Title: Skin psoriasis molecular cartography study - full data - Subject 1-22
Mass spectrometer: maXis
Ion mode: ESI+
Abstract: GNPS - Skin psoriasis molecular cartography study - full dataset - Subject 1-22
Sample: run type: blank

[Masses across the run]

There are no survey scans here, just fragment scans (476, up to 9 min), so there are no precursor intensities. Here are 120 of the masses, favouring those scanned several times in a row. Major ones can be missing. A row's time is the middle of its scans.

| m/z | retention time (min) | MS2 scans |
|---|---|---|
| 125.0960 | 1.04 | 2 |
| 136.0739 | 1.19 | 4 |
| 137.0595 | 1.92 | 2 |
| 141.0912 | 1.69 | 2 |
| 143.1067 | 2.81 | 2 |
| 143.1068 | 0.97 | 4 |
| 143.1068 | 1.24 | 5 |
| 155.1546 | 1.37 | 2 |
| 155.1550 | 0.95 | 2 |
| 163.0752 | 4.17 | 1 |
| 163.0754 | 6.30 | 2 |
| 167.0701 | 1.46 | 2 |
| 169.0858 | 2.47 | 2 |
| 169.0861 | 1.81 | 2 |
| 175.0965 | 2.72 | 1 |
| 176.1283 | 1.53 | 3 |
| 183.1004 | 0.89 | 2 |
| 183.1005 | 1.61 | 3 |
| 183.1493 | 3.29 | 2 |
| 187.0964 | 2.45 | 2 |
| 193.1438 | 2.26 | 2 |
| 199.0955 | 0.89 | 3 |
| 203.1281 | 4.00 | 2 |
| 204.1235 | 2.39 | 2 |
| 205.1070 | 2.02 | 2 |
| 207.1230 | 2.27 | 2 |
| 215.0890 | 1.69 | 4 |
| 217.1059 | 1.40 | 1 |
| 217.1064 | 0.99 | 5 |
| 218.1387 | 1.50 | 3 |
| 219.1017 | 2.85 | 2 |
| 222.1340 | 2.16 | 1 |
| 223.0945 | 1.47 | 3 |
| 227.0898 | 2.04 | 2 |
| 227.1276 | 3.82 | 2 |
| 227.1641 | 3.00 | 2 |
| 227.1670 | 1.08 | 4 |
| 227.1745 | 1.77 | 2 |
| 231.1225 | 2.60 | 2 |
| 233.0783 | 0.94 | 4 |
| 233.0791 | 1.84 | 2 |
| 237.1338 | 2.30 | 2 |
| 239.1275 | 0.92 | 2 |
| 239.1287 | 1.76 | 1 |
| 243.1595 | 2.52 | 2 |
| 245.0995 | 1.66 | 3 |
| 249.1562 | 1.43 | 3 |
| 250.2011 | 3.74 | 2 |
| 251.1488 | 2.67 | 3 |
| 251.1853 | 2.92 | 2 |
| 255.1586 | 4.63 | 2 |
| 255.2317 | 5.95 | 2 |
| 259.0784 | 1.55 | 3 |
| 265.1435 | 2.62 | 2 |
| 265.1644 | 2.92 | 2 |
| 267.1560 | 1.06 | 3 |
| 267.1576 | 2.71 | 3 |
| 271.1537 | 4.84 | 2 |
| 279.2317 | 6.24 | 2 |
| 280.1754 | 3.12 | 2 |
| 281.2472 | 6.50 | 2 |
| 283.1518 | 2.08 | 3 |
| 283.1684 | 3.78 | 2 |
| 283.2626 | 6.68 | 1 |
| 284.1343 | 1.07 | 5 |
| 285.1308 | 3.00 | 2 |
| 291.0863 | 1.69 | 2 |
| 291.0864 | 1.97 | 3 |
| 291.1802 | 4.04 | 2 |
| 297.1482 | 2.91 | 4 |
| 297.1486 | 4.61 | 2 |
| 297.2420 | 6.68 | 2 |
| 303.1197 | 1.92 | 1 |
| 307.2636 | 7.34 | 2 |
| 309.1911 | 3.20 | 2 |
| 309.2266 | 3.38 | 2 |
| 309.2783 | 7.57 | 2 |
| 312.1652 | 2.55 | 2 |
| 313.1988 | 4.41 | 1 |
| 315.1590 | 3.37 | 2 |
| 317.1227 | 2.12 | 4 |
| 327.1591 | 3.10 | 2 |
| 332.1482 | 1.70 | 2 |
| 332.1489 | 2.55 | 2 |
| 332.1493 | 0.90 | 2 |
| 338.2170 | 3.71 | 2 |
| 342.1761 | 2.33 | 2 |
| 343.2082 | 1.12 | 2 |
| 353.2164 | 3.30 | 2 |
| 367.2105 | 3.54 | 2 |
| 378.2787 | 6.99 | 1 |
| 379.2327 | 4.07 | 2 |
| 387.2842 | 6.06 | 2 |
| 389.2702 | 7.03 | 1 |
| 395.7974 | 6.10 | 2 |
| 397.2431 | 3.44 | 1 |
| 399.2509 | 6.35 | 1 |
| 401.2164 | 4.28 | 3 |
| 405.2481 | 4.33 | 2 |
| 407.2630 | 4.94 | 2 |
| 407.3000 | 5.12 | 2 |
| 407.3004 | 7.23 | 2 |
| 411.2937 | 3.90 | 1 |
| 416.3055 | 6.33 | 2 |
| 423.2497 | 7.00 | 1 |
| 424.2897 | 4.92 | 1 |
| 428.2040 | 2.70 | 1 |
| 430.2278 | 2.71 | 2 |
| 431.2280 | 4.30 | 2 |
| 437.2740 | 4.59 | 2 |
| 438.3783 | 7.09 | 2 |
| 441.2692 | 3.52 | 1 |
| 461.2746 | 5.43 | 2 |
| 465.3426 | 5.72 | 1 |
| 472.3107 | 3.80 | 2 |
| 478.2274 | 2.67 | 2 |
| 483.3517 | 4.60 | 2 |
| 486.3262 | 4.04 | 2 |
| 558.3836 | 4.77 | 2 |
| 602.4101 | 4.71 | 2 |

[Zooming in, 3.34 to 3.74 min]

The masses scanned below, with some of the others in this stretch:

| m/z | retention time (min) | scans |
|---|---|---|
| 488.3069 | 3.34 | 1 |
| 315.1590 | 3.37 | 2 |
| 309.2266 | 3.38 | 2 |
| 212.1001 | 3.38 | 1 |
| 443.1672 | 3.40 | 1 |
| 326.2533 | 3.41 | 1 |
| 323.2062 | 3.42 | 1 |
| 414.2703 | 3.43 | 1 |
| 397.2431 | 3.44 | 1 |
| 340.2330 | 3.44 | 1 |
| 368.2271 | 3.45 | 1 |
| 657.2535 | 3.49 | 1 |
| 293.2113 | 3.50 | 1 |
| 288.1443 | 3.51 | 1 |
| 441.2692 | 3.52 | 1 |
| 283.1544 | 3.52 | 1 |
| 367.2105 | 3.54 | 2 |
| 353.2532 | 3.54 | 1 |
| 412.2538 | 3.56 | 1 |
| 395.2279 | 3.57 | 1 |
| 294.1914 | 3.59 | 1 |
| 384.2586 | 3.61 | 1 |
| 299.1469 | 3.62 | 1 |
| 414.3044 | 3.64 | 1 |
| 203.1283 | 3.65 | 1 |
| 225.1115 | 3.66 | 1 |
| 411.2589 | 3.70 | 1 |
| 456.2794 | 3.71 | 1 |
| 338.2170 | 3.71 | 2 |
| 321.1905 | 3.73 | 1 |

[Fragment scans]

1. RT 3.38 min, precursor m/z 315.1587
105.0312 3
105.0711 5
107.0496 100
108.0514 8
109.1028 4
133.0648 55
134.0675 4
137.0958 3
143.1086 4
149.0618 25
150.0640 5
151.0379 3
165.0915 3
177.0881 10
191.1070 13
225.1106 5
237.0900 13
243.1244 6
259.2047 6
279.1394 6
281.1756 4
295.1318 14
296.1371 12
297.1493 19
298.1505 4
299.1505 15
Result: [M+H]+ of C19H22O4; probably Platyphyllonol, O=C(CCc1ccc(O)cc1)CC(O)CCc1ccc(O)cc1 or a near isomer.
Peak assignments: m/z 107.0496 C7H7O+; m/z 133.0648 C9H9O+; m/z 191.1070 C12H15O2+; m/z 225.1106 C12H17O4+ loss of C7H6; m/z 237.0900 C16H13O2+; m/z 279.1394 C19H19O2+ loss of 2 H2O; m/z 297.1493 C19H21O3+ loss of H2O
Chance of each structure for C19H22O4 [M+H]+: Platyphyllonol, O=C(CCc1ccc(O)cc1)CC(O)CCc1ccc(O)cc1 0.34; other 0.66

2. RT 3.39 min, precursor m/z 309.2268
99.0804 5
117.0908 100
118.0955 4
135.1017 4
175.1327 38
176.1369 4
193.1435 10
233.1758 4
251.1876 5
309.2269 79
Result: Tentatively PPG (5), CC(O)COC(C)COC(C)COC(C)COC(C)CO or a related isomer (C15H32O6, [M+H]+). Likely class: Organooxygen compounds.
Peak assignments: m/z 99.0804 C6H11O+; m/z 117.0908 C6H13O2+; m/z 175.1327 C9H19O3+; m/z 193.1435 C9H21O4+; m/z 233.1758 C12H25O4+ loss of C3H8O2; m/z 309.2269 C15H33O6+ (precursor)
Chance of each structure for C15H32O6 [M+H]+: PPG (5), CC(O)COC(C)COC(C)COC(C)COC(C)CO 0.20; OCCCOCCCOCCCOCCCOCCCO 0.10; CC(O)COCC(C)OC(C)COCC(C)OC(C)CO 0.08; CC(O)COC(C)COCC(C)OCC(C)OCC(C)O 0.05; CC(O)COCC(C)OCC(C)OCC(C)OCC(C)O (in silico) 0.03; other 0.54

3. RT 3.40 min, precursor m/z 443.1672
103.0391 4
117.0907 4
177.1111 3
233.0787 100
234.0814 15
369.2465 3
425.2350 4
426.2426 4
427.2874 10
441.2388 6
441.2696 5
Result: Ion formula probably C22H28NaO8+.
Peak assignments: m/z 233.0787 C11H14NaO4+

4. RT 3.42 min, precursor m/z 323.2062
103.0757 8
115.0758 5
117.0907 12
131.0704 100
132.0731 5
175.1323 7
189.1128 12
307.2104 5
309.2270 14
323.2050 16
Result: Ion C15H31O7+, likely [M+H]+ of C15H30O7; structure open. A better scan would help confirm this.
Peak assignments: m/z 103.0757 C5H11O2+; m/z 115.0758 C6H11O2+; m/z 117.0907 C6H13O2+; m/z 131.0704 C6H11O3+; m/z 175.1323 C9H19O3+; m/z 189.1128 C9H17O4+; m/z 323.2050 C15H31O7+ (precursor)
Chance of each structure for C15H30O7 [M+H]+: CC(O)COC(C)COC(C)COC(C)COC(C)C(=O)O (in silico) 0.13; CC(O)COC(C)COC(C)COC(C)COCCC(=O)O 0.03; other 0.84

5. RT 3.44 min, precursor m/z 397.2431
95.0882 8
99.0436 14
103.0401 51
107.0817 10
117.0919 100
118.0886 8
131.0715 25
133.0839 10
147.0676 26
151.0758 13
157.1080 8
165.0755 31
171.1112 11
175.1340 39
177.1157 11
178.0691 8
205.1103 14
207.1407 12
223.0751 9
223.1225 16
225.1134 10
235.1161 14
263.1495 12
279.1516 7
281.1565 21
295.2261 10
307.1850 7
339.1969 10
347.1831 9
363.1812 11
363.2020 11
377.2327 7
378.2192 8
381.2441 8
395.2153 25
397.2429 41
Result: Ion C18H37O9+, likely [M+H]+ of C18H36O9; structure open. A better scan would help confirm this.
Peak assignments: m/z 99.0436 C5H7O2+; m/z 103.0401 C4H7O3+; m/z 117.0919 C6H13O2+; m/z 151.0758 C9H11O2+; m/z 165.0755 C6H13O5+; m/z 175.1340 C9H19O3+; m/z 235.1161 C10H19O6+; m/z 263.1495 C12H23O6+; m/z 363.2020 C17H31O8+; m/z 397.2429 C18H37O9+ (precursor)

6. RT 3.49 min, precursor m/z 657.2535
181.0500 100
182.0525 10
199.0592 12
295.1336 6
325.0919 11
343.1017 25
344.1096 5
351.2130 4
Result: Ion formula probably C34H41O13+.
Peak assignments: m/z 181.0500 C9H9O4+; m/z 199.0592 C9H11O5+; m/z 295.1336 C19H19O3+; m/z 325.0919 C15H17O8+; m/z 343.1017 C15H19O9+; m/z 351.2130 C27H27+

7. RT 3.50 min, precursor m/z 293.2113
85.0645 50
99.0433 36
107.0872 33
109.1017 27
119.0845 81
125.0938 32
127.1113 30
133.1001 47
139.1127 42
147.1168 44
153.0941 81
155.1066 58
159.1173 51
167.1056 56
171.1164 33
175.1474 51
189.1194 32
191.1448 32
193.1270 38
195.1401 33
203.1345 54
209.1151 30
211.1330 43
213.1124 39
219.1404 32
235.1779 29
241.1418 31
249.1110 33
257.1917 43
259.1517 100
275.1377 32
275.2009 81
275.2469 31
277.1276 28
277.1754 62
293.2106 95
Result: Ion formula probably C18H29O3+.

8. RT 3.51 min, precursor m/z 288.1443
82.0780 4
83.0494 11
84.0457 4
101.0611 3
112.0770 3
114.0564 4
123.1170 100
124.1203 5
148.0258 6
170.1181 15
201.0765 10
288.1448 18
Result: Ion formula probably C13H22NO6+.
Peak assignments: m/z 83.0494 C5H7O+; m/z 123.1170 C9H15+; m/z 170.1181 C9H16NO2+; m/z 201.0765 C9H13O5+ loss of C4H9NO; m/z 288.1448 C13H22NO6+ (precursor)

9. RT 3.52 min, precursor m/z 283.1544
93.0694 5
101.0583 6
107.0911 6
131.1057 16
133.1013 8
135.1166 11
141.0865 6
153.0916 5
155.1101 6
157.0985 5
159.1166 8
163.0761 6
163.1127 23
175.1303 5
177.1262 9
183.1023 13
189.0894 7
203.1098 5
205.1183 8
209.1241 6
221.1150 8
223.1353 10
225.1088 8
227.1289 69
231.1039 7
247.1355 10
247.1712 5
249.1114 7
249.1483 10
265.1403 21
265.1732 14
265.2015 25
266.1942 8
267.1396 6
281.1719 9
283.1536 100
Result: Ion formula probably C15H23O5+.
Peak assignments: m/z 93.0694 C7H9+; m/z 131.1057 C7H15O2+; m/z 133.1013 C10H13+; m/z 135.1166 C10H15+; m/z 153.0916 C9H13O2+; m/z 159.1166 C12H15+; m/z 163.0761 C10H11O2+; m/z 163.1127 C11H15O+; m/z 177.1262 C12H17O+; m/z 183.1023 C10H15O3+; m/z 189.0894 C12H13O2+; m/z 227.1289 C12H19O4+ loss of C3H4O; m/z 249.1114 C14H17O4+; m/z 283.1536 C15H23O5+ (precursor)
Chance of each structure for C15H22O5 [M+H]+: artemisinin, CC1CCC2C(C)C(=O)OC3OC4(C)CCC1C32OO4 0.25; C=C1C(OO)OC2OC3(C)CCC4C(C)CCC1C24O3 0.14; other 0.61

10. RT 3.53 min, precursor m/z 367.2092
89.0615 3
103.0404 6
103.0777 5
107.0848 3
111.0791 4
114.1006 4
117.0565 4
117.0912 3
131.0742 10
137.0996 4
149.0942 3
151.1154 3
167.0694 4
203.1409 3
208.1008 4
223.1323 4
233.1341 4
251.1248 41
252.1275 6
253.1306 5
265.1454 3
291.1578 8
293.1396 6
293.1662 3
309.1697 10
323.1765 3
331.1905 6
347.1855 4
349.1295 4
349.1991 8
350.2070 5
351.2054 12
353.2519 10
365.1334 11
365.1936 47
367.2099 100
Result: Ion formula probably C18H32NaO6+. A better scan would help confirm this.

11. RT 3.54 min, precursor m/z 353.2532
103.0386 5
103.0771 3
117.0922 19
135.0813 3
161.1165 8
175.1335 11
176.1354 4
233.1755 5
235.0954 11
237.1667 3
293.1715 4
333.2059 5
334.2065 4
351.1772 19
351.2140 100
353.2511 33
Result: Ion formula C17H37O7+; adduct and structure open. A better scan would help confirm this. Some main peaks are unassigned, so the spectrum may be mixed.

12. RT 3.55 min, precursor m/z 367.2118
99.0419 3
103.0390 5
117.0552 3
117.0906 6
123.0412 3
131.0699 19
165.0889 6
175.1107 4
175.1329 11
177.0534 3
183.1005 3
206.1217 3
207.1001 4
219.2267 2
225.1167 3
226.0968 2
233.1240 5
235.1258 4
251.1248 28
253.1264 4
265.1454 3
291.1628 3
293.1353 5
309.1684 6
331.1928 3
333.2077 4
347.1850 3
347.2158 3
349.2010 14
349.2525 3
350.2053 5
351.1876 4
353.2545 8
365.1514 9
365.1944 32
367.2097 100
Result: Ion formula probably C20H31O6+.

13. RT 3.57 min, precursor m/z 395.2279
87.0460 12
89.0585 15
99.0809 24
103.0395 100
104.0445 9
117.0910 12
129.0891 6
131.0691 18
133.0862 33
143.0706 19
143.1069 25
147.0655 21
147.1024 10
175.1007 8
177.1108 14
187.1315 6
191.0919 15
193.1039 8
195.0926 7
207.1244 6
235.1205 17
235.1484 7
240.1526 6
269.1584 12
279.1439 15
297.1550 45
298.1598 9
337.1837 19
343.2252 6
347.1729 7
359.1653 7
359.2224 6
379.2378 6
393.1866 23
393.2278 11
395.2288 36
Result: Ion C18H35O9+, likely [M+H]+ of C18H34O9; structure open.
Peak assignments: m/z 89.0585 C4H9O2+; m/z 99.0809 C6H11O+; m/z 103.0395 C4H7O3+; m/z 117.0910 C6H13O2+; m/z 131.0691 C6H11O3+; m/z 133.0862 C6H13O3+; m/z 143.0706 C7H11O3+; m/z 143.1069 C8H15O2+; m/z 147.0655 C6H11O4+; m/z 147.1024 C7H15O3+; m/z 177.1108 C8H17O4+; m/z 187.1315 C10H19O3+; m/z 191.0919 C8H15O5+; m/z 269.1584 C11H25O7+; m/z 279.1439 C12H23O7+; m/z 297.1550 C12H25O8+ loss of C6H10O; m/z 337.1837 C15H29O8+ loss of C3H6O; m/z 395.2288 C18H35O9+ (precursor)

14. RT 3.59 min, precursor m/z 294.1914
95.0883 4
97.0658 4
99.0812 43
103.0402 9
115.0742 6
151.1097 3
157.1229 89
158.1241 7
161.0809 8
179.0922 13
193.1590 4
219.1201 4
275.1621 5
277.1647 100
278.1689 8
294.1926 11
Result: Ion C13H28NO6+, likely [M+NH4]+ of C13H24O6; structure open.
Peak assignments: m/z 97.0658 C6H9O+; m/z 99.0812 C6H11O+; m/z 115.0742 C6H11O2+; m/z 157.1229 C9H17O2+; m/z 161.0809 C7H13O4+; m/z 179.0922 C7H15O5+; m/z 277.1647 C13H25O6+ loss of NH3; m/z 294.1926 C13H28NO6+ (precursor)

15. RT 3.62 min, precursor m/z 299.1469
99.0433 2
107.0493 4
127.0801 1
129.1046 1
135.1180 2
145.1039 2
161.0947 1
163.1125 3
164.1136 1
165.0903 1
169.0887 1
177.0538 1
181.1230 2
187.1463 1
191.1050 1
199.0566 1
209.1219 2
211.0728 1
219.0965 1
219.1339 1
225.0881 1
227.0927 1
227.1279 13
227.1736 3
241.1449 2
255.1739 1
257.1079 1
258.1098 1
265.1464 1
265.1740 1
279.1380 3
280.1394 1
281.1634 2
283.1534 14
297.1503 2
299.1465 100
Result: Comes out with scan 14, and together they fit one molecule, C13H24O6, as [M+NH4]+ there and [M+Na]+ here. That would make the ion C13H24NaO6+.
Peak assignments: m/z 99.0433 C5H7O2+; m/z 107.0493 C7H7O+; m/z 135.1180 C10H15+; m/z 163.1125 C11H15O+; m/z 165.0903 C10H13O2+; m/z 181.1230 C11H17O2+; m/z 199.0566 C7H12NaO5+; m/z 219.1339 C12H20NaO2+ loss of CH4O4; m/z 227.1279 C12H19O4+; m/z 241.1449 C13H21O4+; m/z 299.1465 C13H24NaO6+ (precursor)

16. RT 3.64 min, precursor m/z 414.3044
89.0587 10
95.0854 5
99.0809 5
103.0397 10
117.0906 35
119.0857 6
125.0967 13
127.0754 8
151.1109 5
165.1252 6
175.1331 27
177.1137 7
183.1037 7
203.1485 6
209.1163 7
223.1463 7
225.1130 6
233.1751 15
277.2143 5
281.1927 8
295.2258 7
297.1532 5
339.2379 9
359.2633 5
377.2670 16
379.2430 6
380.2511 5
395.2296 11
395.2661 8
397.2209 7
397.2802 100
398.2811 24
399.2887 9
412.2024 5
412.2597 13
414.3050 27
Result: By mass alone: 125.0967 C8H13O+, 119.0857 C9H11+, 99.0809 C6H11O+, 89.0587 C4H9O2+. Formula: undetermined. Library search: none.

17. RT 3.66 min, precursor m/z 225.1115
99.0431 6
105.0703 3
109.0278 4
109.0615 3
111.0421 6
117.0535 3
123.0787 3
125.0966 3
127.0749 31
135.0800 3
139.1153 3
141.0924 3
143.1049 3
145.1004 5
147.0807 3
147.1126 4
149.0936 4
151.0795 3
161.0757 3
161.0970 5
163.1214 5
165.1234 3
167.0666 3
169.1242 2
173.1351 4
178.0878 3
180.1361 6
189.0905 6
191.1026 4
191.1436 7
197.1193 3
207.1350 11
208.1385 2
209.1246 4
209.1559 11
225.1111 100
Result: Ion formula probably C12H17O4+.

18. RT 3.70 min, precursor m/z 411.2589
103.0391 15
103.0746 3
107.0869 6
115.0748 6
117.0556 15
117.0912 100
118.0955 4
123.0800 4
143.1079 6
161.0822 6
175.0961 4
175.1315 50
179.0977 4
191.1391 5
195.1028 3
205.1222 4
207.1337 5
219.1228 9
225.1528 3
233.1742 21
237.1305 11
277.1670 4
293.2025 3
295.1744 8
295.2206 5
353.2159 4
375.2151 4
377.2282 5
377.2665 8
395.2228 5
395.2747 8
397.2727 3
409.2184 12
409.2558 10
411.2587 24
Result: Ion formula probably C19H39O9+.
Peak assignments: m/z 103.0391 C4H7O3+; m/z 115.0748 C6H11O2+; m/z 117.0556 C5H9O3+; m/z 117.0912 C6H13O2+; m/z 123.0800 C8H11O+; m/z 175.1315 C9H19O3+; m/z 219.1228 C10H19O5+; m/z 233.1742 C12H25O4+; m/z 295.1744 C13H27O7+

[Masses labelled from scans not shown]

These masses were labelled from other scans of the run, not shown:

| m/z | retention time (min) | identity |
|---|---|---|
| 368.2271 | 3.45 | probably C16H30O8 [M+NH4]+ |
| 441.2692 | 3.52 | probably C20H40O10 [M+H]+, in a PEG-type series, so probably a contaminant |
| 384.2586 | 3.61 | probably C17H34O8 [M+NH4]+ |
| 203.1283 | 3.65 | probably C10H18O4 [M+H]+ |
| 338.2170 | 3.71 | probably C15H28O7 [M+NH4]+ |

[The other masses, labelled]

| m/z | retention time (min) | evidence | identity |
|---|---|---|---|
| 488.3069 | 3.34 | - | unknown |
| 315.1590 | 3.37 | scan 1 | likely Platyphyllonol or an isomer, C19H22O4 [M+H]+ |
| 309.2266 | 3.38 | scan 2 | tentatively PPG (5) or an isomer, C15H32O6 [M+H]+, usually a lab contaminant |
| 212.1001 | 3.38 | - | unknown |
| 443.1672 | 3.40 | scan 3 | tentatively C22H28NaO8+ |
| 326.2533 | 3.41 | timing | probably [M+NH4]+ of the molecule that gives 309.2266 (tentatively PPG (5) or an isomer), usually a lab contaminant |
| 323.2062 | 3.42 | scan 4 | probably C15H30O7 [M+H]+ |
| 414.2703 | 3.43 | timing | probably [M+NH4]+ of the molecule that gives 397.2431 (C18H36O9), in a PEG-type series, so probably a contaminant |
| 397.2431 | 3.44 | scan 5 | probably C18H36O9 [M+H]+, in a PEG-type series, so probably a contaminant |
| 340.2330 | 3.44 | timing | probably [M+NH4]+ of the molecule that gives 323.2062 (C15H30O7) |
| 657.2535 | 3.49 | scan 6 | tentatively C34H41O13+ |
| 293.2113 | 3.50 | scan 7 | tentatively C18H29O3+ |
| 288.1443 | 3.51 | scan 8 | tentatively C13H22NO6+ |
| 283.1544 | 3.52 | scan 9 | tentatively C15H23O5+ |
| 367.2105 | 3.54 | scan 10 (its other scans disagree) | tentatively C18H32NaO6+ |
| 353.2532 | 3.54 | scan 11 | probably C17H37O7+ (the spectrum may be mixed) |
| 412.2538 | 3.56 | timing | probably [M+NH4]+ of the molecule that gives 395.2279 (C18H34O9) |
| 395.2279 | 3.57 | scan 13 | probably C18H34O9 [M+H]+ |
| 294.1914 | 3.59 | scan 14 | probably C13H24O6 [M+NH4]+ |
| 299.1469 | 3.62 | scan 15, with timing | probably [M+Na]+ of the molecule that gives 294.1914 (C13H24O6) |
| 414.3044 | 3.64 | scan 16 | unknown |
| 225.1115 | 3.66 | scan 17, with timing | tentatively C12H17O4+, though it may just be [M+Na]+ of the molecule that gives 203.1283 (C10H18O4) |
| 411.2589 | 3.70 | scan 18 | tentatively C19H39O9+ |
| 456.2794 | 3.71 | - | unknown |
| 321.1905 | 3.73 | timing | probably [M+H]+ of the molecule that gives 338.2170 (C15H28O7) |

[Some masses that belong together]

- At 3.38 min, 2 masses probably come from one molecule, tentatively PPG (5) or an isomer (C15H32O6), usually a lab contaminant: 309.2266 [M+H]+ and 326.2533 [M+NH4]+.
- At 3.42 min, 2 masses probably come from one molecule, C15H30O7: 323.2062 [M+H]+ and 340.2330 [M+NH4]+.
- At 3.44 min, 2 masses probably come from one molecule, C18H36O9, in a PEG-type series, so probably a contaminant: 397.2431 [M+H]+ and 414.2703 [M+NH4]+.
- At 3.57 min, 2 masses probably come from one molecule, C18H34O9: 395.2279 [M+H]+ and 412.2538 [M+NH4]+.
- At 3.59 min, 2 masses probably come from one molecule, C13H24O6: 294.1914 [M+NH4]+ and 299.1469 [M+Na]+.
- At 3.71 min, 2 masses probably come from one molecule, C15H28O7: 338.2170 [M+NH4]+ and 321.1905 [M+H]+.